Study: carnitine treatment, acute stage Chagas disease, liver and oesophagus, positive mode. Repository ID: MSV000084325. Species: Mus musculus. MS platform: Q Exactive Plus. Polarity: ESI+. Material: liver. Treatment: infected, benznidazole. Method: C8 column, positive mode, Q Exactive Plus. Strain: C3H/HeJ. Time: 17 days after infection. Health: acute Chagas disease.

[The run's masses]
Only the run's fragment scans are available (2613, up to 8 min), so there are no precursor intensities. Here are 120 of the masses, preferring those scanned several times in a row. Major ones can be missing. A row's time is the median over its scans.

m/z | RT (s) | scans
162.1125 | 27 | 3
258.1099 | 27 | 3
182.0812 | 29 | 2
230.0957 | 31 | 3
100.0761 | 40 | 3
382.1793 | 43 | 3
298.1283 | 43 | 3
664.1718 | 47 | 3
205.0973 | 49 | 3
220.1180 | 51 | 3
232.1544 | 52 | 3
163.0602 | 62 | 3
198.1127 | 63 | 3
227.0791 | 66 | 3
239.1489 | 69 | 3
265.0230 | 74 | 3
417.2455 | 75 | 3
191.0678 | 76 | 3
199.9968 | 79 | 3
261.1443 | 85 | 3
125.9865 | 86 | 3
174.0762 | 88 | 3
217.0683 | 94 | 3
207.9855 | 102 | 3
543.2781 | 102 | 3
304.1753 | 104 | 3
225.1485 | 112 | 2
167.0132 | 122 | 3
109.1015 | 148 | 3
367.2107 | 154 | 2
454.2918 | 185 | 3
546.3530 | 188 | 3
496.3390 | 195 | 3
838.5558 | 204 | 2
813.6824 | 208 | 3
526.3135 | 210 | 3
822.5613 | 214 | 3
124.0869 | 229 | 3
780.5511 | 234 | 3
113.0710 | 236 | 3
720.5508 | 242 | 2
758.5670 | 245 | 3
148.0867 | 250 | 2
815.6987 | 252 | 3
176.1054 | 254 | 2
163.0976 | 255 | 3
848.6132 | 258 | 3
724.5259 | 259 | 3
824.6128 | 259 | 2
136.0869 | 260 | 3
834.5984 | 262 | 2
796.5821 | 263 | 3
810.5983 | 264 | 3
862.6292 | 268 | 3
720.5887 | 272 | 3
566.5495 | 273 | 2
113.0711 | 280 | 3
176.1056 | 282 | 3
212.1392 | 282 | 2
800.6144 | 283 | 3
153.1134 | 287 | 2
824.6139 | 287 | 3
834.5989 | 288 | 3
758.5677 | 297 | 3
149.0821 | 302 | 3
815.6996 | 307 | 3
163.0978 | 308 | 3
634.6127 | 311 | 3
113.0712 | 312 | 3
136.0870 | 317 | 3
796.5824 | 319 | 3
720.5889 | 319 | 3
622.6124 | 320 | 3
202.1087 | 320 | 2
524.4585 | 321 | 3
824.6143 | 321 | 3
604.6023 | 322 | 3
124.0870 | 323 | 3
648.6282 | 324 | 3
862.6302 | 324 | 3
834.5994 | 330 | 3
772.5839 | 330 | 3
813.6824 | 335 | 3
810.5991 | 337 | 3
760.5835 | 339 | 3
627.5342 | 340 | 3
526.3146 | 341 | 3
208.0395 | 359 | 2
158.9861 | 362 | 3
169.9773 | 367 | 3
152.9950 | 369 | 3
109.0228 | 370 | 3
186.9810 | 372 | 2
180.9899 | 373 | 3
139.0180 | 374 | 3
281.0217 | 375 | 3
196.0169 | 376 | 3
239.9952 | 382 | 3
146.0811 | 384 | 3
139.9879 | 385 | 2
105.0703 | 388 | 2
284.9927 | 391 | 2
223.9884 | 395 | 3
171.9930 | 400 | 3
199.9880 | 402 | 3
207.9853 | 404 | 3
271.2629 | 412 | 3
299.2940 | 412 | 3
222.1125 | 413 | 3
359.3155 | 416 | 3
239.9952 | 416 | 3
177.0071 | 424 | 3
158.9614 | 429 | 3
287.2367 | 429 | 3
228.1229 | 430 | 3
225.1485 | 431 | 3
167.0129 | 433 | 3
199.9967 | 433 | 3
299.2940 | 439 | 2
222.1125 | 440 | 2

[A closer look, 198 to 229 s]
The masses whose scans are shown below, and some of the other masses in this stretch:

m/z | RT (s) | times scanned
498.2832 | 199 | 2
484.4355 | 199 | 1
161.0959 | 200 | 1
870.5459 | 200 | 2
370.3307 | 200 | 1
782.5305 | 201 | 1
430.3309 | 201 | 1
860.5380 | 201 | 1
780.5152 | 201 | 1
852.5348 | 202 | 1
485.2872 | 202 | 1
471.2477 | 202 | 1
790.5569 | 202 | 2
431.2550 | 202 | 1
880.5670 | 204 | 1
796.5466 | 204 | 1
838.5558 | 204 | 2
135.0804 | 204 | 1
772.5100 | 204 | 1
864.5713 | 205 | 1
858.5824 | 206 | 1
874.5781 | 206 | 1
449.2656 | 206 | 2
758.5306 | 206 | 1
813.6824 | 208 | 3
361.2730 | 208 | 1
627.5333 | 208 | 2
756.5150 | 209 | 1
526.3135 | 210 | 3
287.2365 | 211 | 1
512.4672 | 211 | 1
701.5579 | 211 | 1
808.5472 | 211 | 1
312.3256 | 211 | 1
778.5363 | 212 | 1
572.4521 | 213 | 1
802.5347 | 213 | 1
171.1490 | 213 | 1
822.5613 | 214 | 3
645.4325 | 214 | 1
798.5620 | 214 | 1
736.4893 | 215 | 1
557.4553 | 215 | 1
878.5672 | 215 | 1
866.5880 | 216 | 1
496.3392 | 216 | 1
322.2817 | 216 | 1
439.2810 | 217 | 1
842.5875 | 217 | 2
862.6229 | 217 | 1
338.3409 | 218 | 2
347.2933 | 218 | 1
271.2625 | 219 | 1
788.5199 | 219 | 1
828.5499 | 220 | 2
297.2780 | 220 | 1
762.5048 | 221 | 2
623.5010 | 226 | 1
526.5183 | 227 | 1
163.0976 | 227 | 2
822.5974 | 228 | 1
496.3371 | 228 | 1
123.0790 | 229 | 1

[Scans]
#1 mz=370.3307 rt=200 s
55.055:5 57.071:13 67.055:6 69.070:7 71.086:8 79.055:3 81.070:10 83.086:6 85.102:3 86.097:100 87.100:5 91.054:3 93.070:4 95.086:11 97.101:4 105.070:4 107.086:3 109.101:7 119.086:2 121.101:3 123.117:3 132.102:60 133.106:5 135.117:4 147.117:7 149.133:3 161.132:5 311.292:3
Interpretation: Likely formula C22H43NO3 ([M+H]+, ion C22H44NO3+). Class: Carboxylic acids and derivatives.
Fragment ions:
- 55.055 = C4H7+
- 57.071 = C4H9+
- 67.055 = C5H7+
- 69.070 = C5H9+
- 71.086 = C5H11+
- 81.070 = C6H9+
- 83.086 = C6H11+
- 86.097 = C5H12N+
- 95.086 = C7H11+
- 97.101 = C7H13+
- 105.070 = C8H9+
- 109.101 = C8H13+
- 132.102 = C6H14NO2+
- 147.117 = C11H15+
- 161.132 = C12H17+

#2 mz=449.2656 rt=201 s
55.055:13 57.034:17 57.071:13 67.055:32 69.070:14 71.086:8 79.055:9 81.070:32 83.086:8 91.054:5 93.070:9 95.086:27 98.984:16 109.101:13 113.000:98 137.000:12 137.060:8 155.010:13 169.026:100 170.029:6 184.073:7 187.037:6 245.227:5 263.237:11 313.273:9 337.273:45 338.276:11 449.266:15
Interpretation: [M+H]+ of C22H41O7P; a weak lead is CCCCCC=CCC=CCCCCCCCC(=O)OCC(O)COP(=O)(O)OC or something close to it.
Fragment ions:
- 55.055 = C4H7+
- 57.034 = C3H5O+
- 57.071 = C4H9+
- 67.055 = C5H7+
- 69.070 = C5H9+
- 71.086 = C5H11+
- 79.055 = C6H7+
- 81.070 = C6H9+
- 83.086 = C6H11+
- 91.054 = C7H7+
- 93.070 = C7H9+
- 95.086 = C7H11+
- 98.984 = H4O4P+
- 109.101 = C8H13+
- 113.000 = CH6O4P+
- 137.000 = C3H6O4P+
- 137.060 = C8H9O2+
- 155.010 = C3H8O5P+
- 169.026 = C4H10O5P+
- 187.037 = C4H12O6P+
- 245.227 = C18H29+
- 263.237 = C18H31O+
- 313.273 = C19H37O3+
- 337.273 = C21H37O3+
- 449.266 = C22H42O7P+ (precursor)

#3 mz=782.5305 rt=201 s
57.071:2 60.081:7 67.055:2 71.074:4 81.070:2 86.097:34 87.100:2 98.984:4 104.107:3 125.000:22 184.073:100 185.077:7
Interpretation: Best ion formula, uncertain: C43H77NO9P+.
Fragment ions:
- 60.081 = C3H10N+
- 86.097 = C5H12N+
- 98.984 = H4O4P+
- 125.000 = C2H6O4P+
- 184.073 = C5H15NO4P+

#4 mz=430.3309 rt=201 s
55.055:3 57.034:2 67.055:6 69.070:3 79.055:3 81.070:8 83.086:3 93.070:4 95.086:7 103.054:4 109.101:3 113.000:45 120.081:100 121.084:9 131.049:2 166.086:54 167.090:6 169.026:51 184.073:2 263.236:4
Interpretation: Likely formula C27H43NO3 ([M+H]+, ion C27H44NO3+). Class: Carboxylic acids and derivatives.
Fragment ions:
- 67.055 = C5H7+
- 81.070 = C6H9+
- 95.086 = C7H11+
- 120.081 = C8H10N+
- 166.086 = C9H12NO2+

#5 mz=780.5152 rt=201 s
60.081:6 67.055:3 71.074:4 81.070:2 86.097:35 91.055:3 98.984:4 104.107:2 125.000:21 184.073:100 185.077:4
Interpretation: Fragments with one fitting formula: 86.097 C5H12N+, 60.081 C3H10N+. Formula: undetermined. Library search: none.

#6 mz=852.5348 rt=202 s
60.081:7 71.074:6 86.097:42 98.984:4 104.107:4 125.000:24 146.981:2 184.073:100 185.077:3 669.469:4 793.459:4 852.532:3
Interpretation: Fragments with one fitting formula: 86.097 C5H12N+, 60.081 C3H10N+. Formula: undetermined. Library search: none.

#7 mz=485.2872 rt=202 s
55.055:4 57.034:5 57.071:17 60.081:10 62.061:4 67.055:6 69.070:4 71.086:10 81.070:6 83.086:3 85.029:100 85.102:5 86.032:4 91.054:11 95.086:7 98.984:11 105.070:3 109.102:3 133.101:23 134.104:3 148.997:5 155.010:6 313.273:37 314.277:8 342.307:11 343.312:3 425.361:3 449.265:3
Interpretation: Likely the lipid LPG 16:0 (C22H45O9P, [M+H]+).
Fragment ions:
- 55.055 = C4H7+
- 57.034 = C3H5O+
- 57.071 = C4H9+
- 67.055 = C5H7+
- 69.070 = C5H9+
- 71.086 = C5H11+
- 81.070 = C6H9+
- 85.029 = C4H5O2+
- 85.102 = C6H13+
- 91.054 = C7H7+
- 95.086 = C7H11+
- 98.984 = H4O4P+
- 133.101 = C10H13+
- 155.010 = C3H8O5P+
- 313.273 = C19H37O3+

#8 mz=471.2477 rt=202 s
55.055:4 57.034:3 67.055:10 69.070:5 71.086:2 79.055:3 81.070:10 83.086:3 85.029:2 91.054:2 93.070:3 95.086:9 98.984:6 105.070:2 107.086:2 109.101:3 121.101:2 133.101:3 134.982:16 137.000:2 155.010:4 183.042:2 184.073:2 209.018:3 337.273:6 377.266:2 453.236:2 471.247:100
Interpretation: Appears at about the same time as scan 2, and the two masses fit one molecule, C22H41O7P, as [M+H]+ there and [M+Na]+ here. [M+Na]+ of C22H41O7P; a weak lead is CCCCCC=CCC=CCCCCCCCC(=O)OCC(O)COP(=O)(O)OC or something close to it. Class: Glycerophospholipids.
Fragment ions:
- 55.055 = C4H7+
- 57.034 = C3H5O+
- 67.055 = C5H7+
- 69.070 = C5H9+
- 71.086 = C5H11+
- 79.055 = C6H7+
- 81.070 = C6H9+
- 83.086 = C6H11+
- 85.029 = C4H5O2+
- 91.054 = C7H7+
- 93.070 = C7H9+
- 95.086 = C7H11+
- 105.070 = C8H9+
- 107.086 = C8H11+
- 109.101 = C8H13+
- 121.101 = C9H13+
- 133.101 = C10H13+
- 134.982 = CH5NaO4P+
- 209.018 = C4H11NaO6P+
- 377.266 = C21H38NaO4+ loss of CH3O3P
- 471.247 = C22H41NaO7P+ (precursor)

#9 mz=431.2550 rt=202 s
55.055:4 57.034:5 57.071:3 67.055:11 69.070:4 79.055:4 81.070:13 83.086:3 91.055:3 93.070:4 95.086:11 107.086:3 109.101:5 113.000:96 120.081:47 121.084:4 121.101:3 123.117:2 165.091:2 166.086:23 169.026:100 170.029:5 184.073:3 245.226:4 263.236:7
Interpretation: Fragments with one fitting formula: 120.081 C8H10N+, 95.086 C7H11+, 81.070 C6H9+, 67.055 C5H7+, 57.034 C3H5O+. Often a marker: 120.081 (phenylalanine immonium); isomers are possible. Formula: undetermined. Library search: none.

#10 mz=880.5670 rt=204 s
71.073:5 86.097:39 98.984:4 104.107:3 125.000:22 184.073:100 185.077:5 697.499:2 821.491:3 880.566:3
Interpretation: Best ion formula, uncertain: C46H84NNaO11P+. Class: Glycerophospholipids. This ion alone may not settle the call.
Fragment ions:
- 86.097 = C5H12N+
- 880.566 = C46H84NNaO11P+ (precursor)

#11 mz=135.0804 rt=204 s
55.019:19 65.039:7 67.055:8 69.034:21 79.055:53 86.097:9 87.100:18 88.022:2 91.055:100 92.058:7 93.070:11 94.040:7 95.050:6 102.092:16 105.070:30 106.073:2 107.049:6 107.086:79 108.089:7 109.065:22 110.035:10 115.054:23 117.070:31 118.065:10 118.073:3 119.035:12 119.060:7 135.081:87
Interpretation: The ion is C9H11O+.
Fragment ions:
- 55.019 = C3H3O+ loss of C6H8
- 65.039 = C5H5+ loss of C4H6O
- 67.055 = C5H7+ loss of C4H4O
- 69.034 = C4H5O+ loss of C5H6
- 79.055 = C6H7+ loss of C3H4O
- 91.055 = C7H7+ loss of C2H4O
- 93.070 = C7H9+ loss of C2H2O
- 95.050 = C6H7O+ loss of C3H4
- 105.070 = C8H9+ loss of CH2O
- 107.049 = C7H7O+ loss of C2H4
- 107.086 = C8H11+ loss of CO
- 109.065 = C7H9O+ loss of C2H2
- 117.070 = C9H9+ loss of H2O
- 135.081 = C9H11O+ (precursor)

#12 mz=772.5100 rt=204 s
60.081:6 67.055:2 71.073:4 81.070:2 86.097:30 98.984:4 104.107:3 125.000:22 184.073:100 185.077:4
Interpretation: Best ion formula, uncertain: C41H75NO10P+. Class: Glycerophospholipids.
Fragment ions:
- 60.081 = C3H10N+
- 86.097 = C5H12N+
- 125.000 = C2H6O4P+
- 184.073 = C5H15NO4P+

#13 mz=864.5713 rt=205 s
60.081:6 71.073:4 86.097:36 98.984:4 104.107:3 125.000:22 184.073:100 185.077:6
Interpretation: Best ion formula, uncertain: C46H84NNaO10P+. This ion alone may not settle the call.
Fragment ions:
- 60.081 = C3H10N+
- 86.097 = C5H12N+

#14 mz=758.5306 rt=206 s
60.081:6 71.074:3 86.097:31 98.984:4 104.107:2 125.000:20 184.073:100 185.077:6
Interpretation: Best ion formula, uncertain: C41H77NO9P+.
Fragment ions:
- 60.081 = C3H10N+
- 86.097 = C5H12N+
- 125.000 = C2H6O4P+
- 184.073 = C5H15NO4P+

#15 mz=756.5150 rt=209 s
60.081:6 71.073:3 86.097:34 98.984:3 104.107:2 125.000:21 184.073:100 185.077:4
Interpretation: Best ion formula, uncertain: C41H75NO9P+. This ion alone may not settle the call.
Fragment ions:
- 60.081 = C3H10N+
- 86.097 = C5H12N+
- 125.000 = C2H6O4P+
- 184.073 = C5H15NO4P+

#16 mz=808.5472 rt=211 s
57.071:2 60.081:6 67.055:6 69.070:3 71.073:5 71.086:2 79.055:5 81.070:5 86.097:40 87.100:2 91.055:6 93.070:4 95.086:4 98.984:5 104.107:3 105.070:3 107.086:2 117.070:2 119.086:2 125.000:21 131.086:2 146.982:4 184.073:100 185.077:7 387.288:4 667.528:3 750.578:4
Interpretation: Best ion formula, uncertain: C45H79NO9P+. This ion alone may not settle the call.
Fragment ions:
- 60.081 = C3H10N+
- 67.055 = C5H7+
- 79.055 = C6H7+
- 81.070 = C6H9+
- 86.097 = C5H12N+
- 91.055 = C7H7+
- 95.086 = C7H11+
- 98.984 = H4O4P+
- 125.000 = C2H6O4P+
- 184.073 = C5H15NO4P+

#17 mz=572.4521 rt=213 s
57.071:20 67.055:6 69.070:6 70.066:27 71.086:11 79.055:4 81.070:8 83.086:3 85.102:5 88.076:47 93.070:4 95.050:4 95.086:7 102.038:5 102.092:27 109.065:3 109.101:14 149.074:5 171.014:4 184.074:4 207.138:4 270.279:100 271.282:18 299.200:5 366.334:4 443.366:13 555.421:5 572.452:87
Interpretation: Candidate ion formulas, none certain: C32H62NO7+, score 0.74. Under C32H62NO7+: assigned ions: 299.200 C20H27O2+, 270.279 C17H36NO+, 207.138 C13H19O2+, 109.101 C8H13+, 102.092 C5H12NO+, 95.086 C7H11+, 93.070 C7H9+, 88.076 C4H10NO+, 85.102 C6H13+, 81.070 C6H9+, 79.055 C6H7+, 71.086 C5H11+, 70.066 C4H8N+, 69.070 C5H9+, 67.055 C5H7+, 57.071 C4H9+. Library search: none.

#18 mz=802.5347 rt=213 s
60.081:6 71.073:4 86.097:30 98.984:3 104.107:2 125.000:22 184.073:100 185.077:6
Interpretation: phosphatidylcholine; PC 38:8; C46H76NO8P; [M+H]+. Sum composition; the individual chains are not resolved.
Fragment ions:
- 60.081 = C3H10N+
- 86.097 = C5H12N+
- 125.000 = C2H6O4P+
- 184.073 = C5H15NO4P+

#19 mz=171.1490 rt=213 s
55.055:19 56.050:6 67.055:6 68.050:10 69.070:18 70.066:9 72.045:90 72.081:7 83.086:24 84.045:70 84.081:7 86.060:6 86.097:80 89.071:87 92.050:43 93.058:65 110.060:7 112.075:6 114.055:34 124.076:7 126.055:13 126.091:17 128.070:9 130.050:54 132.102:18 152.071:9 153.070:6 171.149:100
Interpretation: The ion is C9H19N2O+. Possibly formed in the source.
Fragment ions:
- 55.055 = C4H7+
- 56.050 = C3H6N+
- 67.055 = C5H7+
- 68.050 = C4H6N+
- 69.070 = C5H9+
- 70.066 = C4H8N+
- 72.045 = C3H6NO+ loss of C6H13N
- 72.081 = C4H10N+ loss of C5H9NO
- 83.086 = C6H11+ loss of C3H8N2O
- 84.045 = C4H6NO+ loss of C5H13N
- 84.081 = C5H10N+ loss of C4H9NO
- 86.060 = C4H8NO+ loss of C5H11N
- 86.097 = C5H12N+ loss of C4H7NO
- 89.071 = C3H9N2O+ loss of C6H10
- 92.050 = C6H6N+
- 93.058 = C6H7N+•
- 112.075 = C6H10NO+ loss of C3H9N
- 126.091 = C7H12NO+ loss of C2H7N
- 171.149 = C9H19N2O+ (precursor)

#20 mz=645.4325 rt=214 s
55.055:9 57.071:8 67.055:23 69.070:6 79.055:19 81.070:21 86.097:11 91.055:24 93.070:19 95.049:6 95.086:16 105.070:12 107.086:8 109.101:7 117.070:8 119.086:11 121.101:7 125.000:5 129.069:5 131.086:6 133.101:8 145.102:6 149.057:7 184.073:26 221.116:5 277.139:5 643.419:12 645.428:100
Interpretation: Fragments with one fitting formula: 145.102 C11H13+, 133.101 C10H13+, 131.086 C10H11+, 129.069 C10H9+, 121.101 C9H13+, 119.086 C9H11+, 117.070 C9H9+, 109.101 C8H13+, 107.086 C8H11+, 105.070 C8H9+, 95.086 C7H11+, 95.049 C6H7O+, 93.070 C7H9+, 91.055 C7H7+, 86.097 C5H12N+, 81.070 C6H9+, 79.055 C6H7+, 69.070 C5H9+, 67.055 C5H7+, 57.071 C4H9+, 55.055 C4H7+. Often a marker: 91.055 (benzyl or tropylium); isomers are possible. Formula: undetermined. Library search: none.

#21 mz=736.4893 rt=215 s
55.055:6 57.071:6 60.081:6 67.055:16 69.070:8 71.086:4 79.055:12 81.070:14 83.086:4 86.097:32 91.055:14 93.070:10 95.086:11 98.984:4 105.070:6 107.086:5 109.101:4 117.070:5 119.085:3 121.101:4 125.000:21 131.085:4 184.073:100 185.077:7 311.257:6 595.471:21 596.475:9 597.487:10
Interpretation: The ion is C41H71NO8P+. Class: Glycerophospholipids.
Fragment ions:
- 55.055 = C4H7+
- 57.071 = C4H9+
- 60.081 = C3H10N+
- 67.055 = C5H7+
- 69.070 = C5H9+
- 79.055 = C6H7+
- 81.070 = C6H9+
- 86.097 = C5H12N+
- 91.055 = C7H7+
- 93.070 = C7H9+
- 95.086 = C7H11+
- 105.070 = C8H9+
- 107.086 = C8H11+
- 117.070 = C9H9+
- 125.000 = C2H6O4P+
- 131.085 = C10H11+
- 184.073 = C5H15NO4P+
- 311.257 = C19H35O3+
- 597.487 = C39H65O4+

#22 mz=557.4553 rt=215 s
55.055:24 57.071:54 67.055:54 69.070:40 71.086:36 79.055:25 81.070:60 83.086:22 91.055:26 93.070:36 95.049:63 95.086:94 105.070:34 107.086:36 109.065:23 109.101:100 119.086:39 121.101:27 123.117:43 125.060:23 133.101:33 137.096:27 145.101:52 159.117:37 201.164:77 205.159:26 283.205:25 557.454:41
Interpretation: The ion is C36H61O4+.
Fragment ions:
- 55.055 = C4H7+
- 57.071 = C4H9+
- 67.055 = C5H7+
- 69.070 = C5H9+
- 71.086 = C5H11+
- 79.055 = C6H7+
- 81.070 = C6H9+
- 83.086 = C6H11+
- 91.055 = C7H7+
- 93.070 = C7H9+
- 95.049 = C6H7O+
- 95.086 = C7H11+
- 105.070 = C8H9+
- 107.086 = C8H11+
- 109.065 = C7H9O+
- 109.101 = C8H13+
- 119.086 = C9H11+
- 121.101 = C9H13+
- 123.117 = C9H15+
- 125.060 = C7H9O2+
- 133.101 = C10H13+
- 137.096 = C9H13O+
- 145.101 = C11H13+
- 159.117 = C12H15+
- 201.164 = C15H21+
- 205.159 = C14H21O+
- 557.454 = C36H61O4+ (precursor)

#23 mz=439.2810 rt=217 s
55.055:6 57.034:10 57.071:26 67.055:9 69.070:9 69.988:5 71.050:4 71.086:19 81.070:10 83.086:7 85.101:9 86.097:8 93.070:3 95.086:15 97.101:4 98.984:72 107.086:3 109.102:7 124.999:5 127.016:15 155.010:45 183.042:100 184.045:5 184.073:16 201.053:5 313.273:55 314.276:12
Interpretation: Likely formula C21H43O7P ([M+H]+, ion C21H44O7P+). Class: Glycerophospholipids.
Fragment ions:
- 55.055 = C4H7+
- 57.034 = C3H5O+
- 57.071 = C4H9+
- 67.055 = C5H7+
- 69.070 = C5H9+
- 71.050 = C4H7O+
- 71.086 = C5H11+
- 81.070 = C6H9+
- 83.086 = C6H11+
- 85.101 = C6H13+
- 95.086 = C7H11+
- 97.101 = C7H13+
- 98.984 = H4O4P+
- 109.102 = C8H13+
- 124.999 = C2H6O4P+
- 127.016 = C2H8O4P+
- 155.010 = C3H8O5P+
- 183.042 = C5H12O5P+
- 201.053 = C5H14O6P+
- 313.273 = C19H37O3+
Possible structures for C21H43O7P [M+H]+ (probability):
- CCCCCCCCCCCCCCCC(=O)OCC(O)COP(=O)(O)OCC, p=44%
- CCCCCCCCCCCCCCCC(=O)OCC(O)COP(=O)(OC)OC, p=16%
- something else, p=40%

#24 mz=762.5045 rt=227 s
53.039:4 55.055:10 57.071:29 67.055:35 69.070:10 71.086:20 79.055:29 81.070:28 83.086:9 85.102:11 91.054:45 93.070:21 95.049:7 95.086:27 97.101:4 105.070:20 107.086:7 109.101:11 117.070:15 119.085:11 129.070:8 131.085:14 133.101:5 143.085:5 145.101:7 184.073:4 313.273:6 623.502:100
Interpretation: The ion is C43H73NO8P+. Class: Glycerophospholipids.
Fragment ions:
- 55.055 = C4H7+
- 57.071 = C4H9+
- 67.055 = C5H7+
- 69.070 = C5H9+
- 71.086 = C5H11+
- 79.055 = C6H7+
- 81.070 = C6H9+
- 83.086 = C6H11+
- 85.102 = C6H13+
- 91.054 = C7H7+
- 93.070 = C7H9+
- 95.049 = C6H7O+
- 95.086 = C7H11+
- 97.101 = C7H13+
- 105.070 = C8H9+
- 107.086 = C8H11+
- 109.101 = C8H13+
- 117.070 = C9H9+
- 119.085 = C9H11+
- 129.070 = C10H9+
- 131.085 = C10H11+
- 133.101 = C10H13+
- 143.085 = C11H11+
- 145.101 = C11H13+
- 184.073 = C5H15NO4P+
- 313.273 = C19H37O3+
- 623.502 = C41H67O4+

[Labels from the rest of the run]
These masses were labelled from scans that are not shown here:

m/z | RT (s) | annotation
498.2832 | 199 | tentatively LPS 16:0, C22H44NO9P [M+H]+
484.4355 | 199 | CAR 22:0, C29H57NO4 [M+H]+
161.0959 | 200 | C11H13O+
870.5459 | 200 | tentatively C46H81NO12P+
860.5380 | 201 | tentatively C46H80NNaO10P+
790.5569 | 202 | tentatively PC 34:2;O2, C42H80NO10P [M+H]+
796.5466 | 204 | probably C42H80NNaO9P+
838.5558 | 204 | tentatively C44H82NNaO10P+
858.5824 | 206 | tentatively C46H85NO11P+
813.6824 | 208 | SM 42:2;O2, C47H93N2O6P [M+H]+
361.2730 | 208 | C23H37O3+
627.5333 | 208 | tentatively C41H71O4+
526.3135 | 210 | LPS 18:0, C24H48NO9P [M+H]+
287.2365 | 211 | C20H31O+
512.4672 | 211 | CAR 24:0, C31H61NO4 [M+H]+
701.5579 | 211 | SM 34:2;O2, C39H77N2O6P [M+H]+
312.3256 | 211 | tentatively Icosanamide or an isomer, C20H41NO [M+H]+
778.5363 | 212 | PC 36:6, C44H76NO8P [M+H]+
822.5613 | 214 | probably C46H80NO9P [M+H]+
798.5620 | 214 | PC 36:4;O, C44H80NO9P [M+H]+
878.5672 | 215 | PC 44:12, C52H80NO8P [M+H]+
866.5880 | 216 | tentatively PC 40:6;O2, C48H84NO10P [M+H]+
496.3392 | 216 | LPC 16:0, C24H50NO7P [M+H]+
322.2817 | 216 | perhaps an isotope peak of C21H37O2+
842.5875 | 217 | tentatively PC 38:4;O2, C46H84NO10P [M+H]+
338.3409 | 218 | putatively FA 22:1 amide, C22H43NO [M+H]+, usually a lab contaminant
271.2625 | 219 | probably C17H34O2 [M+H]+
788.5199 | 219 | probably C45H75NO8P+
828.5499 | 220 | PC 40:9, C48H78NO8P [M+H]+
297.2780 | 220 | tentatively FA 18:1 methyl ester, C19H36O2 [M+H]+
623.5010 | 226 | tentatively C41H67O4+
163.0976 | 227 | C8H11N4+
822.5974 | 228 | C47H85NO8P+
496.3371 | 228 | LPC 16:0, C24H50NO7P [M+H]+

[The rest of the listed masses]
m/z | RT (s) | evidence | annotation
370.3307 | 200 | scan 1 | probably C22H43NO3 [M+H]+
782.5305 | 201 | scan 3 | tentatively C43H77NO9P+
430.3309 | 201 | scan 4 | probably C27H43NO3 [M+H]+
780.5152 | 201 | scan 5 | unlabelled
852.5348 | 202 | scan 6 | unlabelled
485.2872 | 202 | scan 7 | likely LPG 16:0, C22H45O9P [M+H]+
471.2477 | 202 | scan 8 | tentatively CCCCCC=CCC=CCCCCCCCC(=O)OCC(O)COP(=O)(O)OC or an isomer, C22H41O7P [M+Na]+
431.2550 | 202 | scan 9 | unlabelled
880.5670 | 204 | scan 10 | tentatively C46H84NNaO11P+
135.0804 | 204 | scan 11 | C9H11O+
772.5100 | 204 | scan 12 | tentatively C41H75NO10P+
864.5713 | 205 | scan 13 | tentatively C46H84NNaO10P+
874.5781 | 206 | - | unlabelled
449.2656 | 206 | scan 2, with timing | tentatively CCCCCC=CCC=CCCCCCCCC(=O)OCC(O)COP(=O)(O)OC or an isomer, C22H41O7P [M+H]+, though it may just be [M+H-2H2O]+ of the molecule that gives 485.2872 (likely LPG 16:0)
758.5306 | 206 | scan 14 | tentatively C41H77NO9P+
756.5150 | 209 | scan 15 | tentatively C41H75NO9P+
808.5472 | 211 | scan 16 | tentatively C45H79NO9P+
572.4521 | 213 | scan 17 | unlabelled
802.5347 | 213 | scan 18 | PC 38:8, C46H76NO8P [M+H]+
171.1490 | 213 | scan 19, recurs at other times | C9H19N2O+ (perhaps background, or a peak's tail)
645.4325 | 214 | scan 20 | unlabelled
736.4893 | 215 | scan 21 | C41H71NO8P+
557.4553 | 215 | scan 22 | C36H61O4+
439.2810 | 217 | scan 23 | probably C21H43O7P [M+H]+
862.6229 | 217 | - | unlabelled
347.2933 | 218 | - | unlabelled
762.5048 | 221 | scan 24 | C43H73NO8P+
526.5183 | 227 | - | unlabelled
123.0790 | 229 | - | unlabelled